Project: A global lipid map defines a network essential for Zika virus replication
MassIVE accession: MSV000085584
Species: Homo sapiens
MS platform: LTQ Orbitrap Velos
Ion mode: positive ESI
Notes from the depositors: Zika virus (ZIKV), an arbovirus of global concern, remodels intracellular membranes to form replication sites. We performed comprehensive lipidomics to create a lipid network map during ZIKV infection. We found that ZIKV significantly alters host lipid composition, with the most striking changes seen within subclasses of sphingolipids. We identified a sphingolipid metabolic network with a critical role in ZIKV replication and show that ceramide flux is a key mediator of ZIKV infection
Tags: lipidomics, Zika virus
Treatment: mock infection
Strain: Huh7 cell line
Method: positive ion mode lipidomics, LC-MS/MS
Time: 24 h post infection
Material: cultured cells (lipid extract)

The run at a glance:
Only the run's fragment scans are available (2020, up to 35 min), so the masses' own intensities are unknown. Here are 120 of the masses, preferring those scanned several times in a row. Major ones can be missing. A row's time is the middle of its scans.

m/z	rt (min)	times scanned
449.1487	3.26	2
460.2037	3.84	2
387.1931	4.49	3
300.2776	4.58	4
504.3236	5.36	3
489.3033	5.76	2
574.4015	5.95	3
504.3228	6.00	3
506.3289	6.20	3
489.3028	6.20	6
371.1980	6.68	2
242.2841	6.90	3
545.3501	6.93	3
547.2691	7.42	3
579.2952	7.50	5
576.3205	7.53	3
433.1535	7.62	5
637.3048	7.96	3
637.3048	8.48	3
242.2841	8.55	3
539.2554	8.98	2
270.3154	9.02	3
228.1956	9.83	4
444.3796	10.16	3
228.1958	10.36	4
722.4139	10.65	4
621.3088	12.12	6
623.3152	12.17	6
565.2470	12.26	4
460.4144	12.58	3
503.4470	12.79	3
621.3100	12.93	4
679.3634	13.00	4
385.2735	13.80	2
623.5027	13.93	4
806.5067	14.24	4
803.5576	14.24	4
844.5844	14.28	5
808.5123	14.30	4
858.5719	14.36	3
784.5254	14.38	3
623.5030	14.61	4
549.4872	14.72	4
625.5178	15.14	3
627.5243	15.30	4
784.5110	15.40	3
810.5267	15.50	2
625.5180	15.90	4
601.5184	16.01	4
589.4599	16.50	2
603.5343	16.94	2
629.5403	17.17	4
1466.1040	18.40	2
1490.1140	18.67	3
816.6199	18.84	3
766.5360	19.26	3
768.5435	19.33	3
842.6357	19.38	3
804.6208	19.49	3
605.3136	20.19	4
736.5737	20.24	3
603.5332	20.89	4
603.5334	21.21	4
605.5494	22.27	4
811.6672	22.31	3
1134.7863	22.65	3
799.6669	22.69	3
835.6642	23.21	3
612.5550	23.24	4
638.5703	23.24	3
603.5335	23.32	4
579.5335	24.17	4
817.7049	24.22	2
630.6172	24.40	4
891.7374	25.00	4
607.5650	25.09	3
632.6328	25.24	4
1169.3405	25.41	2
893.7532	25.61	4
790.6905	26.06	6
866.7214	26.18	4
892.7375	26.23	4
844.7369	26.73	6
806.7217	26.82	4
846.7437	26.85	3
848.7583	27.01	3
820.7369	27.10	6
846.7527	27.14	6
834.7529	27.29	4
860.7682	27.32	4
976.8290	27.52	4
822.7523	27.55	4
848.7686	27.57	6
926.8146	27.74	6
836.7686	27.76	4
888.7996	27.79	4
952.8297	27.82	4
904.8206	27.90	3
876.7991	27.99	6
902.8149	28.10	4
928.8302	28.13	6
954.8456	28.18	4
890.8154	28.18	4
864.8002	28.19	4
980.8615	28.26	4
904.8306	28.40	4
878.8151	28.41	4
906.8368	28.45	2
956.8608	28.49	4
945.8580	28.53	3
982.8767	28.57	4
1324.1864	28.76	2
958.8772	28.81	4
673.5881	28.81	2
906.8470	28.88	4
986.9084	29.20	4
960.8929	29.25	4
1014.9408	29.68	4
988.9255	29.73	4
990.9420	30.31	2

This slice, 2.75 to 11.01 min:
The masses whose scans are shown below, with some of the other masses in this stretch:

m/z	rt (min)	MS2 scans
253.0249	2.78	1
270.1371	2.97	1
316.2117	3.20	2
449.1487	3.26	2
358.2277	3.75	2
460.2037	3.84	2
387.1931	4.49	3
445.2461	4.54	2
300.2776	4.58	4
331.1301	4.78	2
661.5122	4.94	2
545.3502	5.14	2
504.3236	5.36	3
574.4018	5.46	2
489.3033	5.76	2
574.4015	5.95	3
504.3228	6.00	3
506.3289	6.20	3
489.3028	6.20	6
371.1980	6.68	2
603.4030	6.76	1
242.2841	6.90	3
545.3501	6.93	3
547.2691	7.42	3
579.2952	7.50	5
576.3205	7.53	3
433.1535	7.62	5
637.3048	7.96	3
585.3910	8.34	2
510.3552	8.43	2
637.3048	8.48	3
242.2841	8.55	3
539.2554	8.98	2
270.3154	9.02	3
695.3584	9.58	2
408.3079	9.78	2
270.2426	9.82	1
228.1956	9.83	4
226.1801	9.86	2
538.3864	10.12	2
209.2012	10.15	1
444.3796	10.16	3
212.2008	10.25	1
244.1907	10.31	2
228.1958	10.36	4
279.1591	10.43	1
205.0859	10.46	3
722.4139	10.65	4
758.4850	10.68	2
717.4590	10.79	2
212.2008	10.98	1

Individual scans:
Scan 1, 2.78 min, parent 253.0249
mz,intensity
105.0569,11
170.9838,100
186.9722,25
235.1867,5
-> Ranked ion formulas (unconfirmed): C7H11Cl2N4O2+ 0.08.

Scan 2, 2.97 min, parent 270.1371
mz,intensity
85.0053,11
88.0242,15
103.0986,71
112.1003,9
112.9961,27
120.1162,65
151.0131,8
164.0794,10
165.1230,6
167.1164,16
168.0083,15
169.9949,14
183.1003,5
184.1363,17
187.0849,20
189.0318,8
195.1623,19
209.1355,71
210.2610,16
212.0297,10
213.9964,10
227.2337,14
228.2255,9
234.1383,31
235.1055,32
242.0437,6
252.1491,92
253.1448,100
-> Precursor loses C3H2O3 to 184.1363.

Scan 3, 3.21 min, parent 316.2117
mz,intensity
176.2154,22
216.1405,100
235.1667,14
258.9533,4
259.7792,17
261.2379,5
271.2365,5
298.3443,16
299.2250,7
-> Ion formula C16H30NO5+; adduct and structure open. This scan alone may not settle the call. Some main peaks are unassigned, so the spectrum may be mixed.

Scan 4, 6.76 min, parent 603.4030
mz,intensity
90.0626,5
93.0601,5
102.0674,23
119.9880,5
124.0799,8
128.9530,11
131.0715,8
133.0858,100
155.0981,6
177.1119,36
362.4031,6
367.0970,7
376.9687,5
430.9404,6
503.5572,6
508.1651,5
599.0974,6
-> By mass alone: 133.0858 C6H13O3+. Ranked ion formulas (unconfirmed): C39H55O5+ 0.12.

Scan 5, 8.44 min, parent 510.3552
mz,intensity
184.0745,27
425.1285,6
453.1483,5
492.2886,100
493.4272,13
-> Tentative composition C25H53NO7P+. Some main peaks are unassigned, so the spectrum may be mixed.

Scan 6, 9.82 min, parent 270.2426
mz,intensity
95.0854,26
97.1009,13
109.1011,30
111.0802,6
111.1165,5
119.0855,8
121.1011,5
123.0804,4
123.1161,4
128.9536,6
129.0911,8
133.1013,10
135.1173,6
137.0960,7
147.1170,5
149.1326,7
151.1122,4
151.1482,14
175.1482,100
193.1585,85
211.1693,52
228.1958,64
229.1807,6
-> Ion formula C16H32NO2+; adduct and structure open. Confidence 0.99.

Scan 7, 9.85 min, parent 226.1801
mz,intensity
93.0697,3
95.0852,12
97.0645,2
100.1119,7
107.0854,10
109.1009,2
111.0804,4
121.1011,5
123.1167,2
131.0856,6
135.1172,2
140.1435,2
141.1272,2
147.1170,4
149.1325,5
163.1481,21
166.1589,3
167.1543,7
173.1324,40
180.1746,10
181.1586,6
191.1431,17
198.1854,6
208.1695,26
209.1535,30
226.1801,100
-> Ion formula C13H24NO2+; adduct and structure open. Confidence 1.00.

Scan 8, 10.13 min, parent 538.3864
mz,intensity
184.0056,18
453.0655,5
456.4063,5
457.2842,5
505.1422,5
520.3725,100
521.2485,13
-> Ion formula C27H57NO7P+; adduct and structure open. This scan alone may not settle the call.

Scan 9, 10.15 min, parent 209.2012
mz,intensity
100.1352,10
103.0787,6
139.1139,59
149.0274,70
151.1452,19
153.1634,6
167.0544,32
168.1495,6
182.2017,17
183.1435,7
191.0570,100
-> By mass alone: 153.1634 C11H21+.

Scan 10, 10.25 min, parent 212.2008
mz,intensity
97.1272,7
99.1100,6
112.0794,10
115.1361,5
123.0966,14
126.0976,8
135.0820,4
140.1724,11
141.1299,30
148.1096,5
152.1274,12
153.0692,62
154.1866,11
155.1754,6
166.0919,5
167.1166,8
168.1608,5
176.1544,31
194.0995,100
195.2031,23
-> Tentative composition C13H26NO+. This scan alone may not settle the call. Some main peaks are unassigned, so the spectrum may be mixed.

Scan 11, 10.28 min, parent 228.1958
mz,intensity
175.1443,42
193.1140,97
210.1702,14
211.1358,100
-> Ion formula C13H26NO2+; adduct and structure open. This scan alone may not settle the call. Some main peaks are unassigned, so the spectrum may be mixed.

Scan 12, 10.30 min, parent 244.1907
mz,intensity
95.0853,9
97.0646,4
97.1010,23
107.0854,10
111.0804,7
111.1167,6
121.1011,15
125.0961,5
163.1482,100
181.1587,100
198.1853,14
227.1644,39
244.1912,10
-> Ion formula C13H26NO3+; adduct and structure open. Confidence 1.00.

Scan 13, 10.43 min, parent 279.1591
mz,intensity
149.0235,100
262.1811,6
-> Likely formula C16H22O4 ([M+H]+, ion C16H23O4+). Confidence 0.98. Likely class: Benzene and substituted derivatives.

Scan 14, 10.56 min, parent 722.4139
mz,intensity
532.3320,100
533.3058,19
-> Tentatively Antioxidant TH-1790, Cc1cc(C(C)(C)C)c(O)c(C)c1Cn1c(=O)n(Cc2c(C)cc(C(C)(C)C)c(O)c2C)c(=O)n(Cc2c(C)cc(C(C)(C)C)c(O)c2C)c1=O (C42H57N3O6, [M+Na]+). Confidence 0.53. Likely class: Benzene and substituted derivatives. This scan alone may not settle the call.
Chance of each structure for C42H57N3O6 [M+Na]+: Antioxidant TH-1790, Cc1cc(C(C)(C)C)c(O)c(C)c1Cn1c(=O)n(Cc2c(C)cc(C(C)(C)C)c(O)c2C)c(=O)n(Cc2c(C)cc(C(C)(C)C)c(O)c2C)c1=O 0.53 | CCc1cc(Cn2c(=O)n(Cc3cc(CC)c(O)c(C(C)(C)C)c3)c(=O)n(Cc3cc(CC)c(O)c(C(C)(C)C)c3)c2=O)cc(C(C)(C)C)c1O 0.03 | CC(C)c1cc(Cn2c(=O)n(Cc3cc(C(C)C)c(O)c(C(C)C)c3)c(=O)n(Cc3cc(C(C)C)c(O)c(C(C)C)c3)c2=O)cc(C(C)C)c1O 0.03 | not listed 0.41

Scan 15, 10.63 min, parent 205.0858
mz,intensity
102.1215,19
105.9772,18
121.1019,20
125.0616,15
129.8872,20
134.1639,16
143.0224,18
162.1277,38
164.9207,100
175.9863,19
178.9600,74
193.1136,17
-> Reads as inorganic or metal-containing ion. This scan alone may not settle the call. Confidence 0.78.

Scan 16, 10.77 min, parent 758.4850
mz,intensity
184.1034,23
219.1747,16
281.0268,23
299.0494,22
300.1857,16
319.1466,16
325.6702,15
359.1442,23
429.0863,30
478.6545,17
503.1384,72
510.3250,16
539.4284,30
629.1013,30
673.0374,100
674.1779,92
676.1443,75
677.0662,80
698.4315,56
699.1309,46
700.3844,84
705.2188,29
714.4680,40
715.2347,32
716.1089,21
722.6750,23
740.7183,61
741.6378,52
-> Tentative composition C44H64N5O6+. Another ion of the same compound would help confirm this. Some main peaks are unassigned, so the spectrum may be mixed.

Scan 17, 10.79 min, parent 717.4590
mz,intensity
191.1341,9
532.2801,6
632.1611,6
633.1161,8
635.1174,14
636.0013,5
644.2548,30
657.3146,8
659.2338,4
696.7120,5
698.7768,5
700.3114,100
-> Tentative composition C42H61N4O6+. This scan alone may not settle the call. Some main peaks are unassigned, so the spectrum may be mixed.

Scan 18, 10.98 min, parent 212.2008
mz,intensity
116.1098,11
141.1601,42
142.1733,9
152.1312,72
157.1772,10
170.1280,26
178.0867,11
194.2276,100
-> Tentative composition C13H26NO+. Some main peaks are unassigned, so the spectrum may be mixed.

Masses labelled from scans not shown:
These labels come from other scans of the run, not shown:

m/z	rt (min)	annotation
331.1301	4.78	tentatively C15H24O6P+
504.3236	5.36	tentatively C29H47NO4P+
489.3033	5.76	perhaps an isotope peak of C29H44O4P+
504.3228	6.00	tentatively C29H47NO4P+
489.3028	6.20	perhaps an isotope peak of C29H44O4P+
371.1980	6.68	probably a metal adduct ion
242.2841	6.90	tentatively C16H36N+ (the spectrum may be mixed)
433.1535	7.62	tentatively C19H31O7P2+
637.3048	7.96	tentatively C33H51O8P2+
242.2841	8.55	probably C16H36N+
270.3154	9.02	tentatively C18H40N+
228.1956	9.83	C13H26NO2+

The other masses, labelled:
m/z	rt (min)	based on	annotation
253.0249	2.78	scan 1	unknown
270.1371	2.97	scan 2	unknown
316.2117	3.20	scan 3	probably C16H30NO5+ (the spectrum may be mixed)
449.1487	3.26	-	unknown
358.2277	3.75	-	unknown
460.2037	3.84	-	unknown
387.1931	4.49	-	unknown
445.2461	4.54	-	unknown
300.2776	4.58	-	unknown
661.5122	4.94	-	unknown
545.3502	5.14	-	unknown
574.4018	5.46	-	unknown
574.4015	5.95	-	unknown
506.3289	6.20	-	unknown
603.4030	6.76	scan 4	unknown
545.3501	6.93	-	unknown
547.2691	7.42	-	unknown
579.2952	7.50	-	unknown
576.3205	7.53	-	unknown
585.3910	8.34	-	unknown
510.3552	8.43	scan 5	tentatively C25H53NO7P+ (the spectrum may be mixed)
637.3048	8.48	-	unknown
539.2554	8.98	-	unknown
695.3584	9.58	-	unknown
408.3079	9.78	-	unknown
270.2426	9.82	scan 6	C16H32NO2+
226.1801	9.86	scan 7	C13H24NO2+
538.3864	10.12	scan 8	probably C27H57NO7P+
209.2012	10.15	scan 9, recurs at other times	unknown (perhaps background, or a peak's tail)
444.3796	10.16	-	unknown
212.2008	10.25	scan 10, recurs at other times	tentatively C13H26NO+ (the spectrum may be mixed) (perhaps background, or a peak's tail)
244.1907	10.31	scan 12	C13H26NO3+
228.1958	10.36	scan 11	probably C13H26NO2+ (the spectrum may be mixed)
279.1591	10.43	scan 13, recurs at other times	probably C16H22O4 [M+H]+ (perhaps background, or a peak's tail)
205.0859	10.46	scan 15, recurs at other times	probably an inorganic or metal-containing ion (perhaps background, or a peak's tail)
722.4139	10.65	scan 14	tentatively Antioxidant TH-1790, C42H57N3O6 [M+Na]+, usually a lab contaminant
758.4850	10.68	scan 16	tentatively C44H64N5O6+ (the spectrum may be mixed)
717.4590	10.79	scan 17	tentatively C42H61N4O6+ (the spectrum may be mixed)
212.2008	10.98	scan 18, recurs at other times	tentatively C13H26NO+ (the spectrum may be mixed) (perhaps background, or a peak's tail)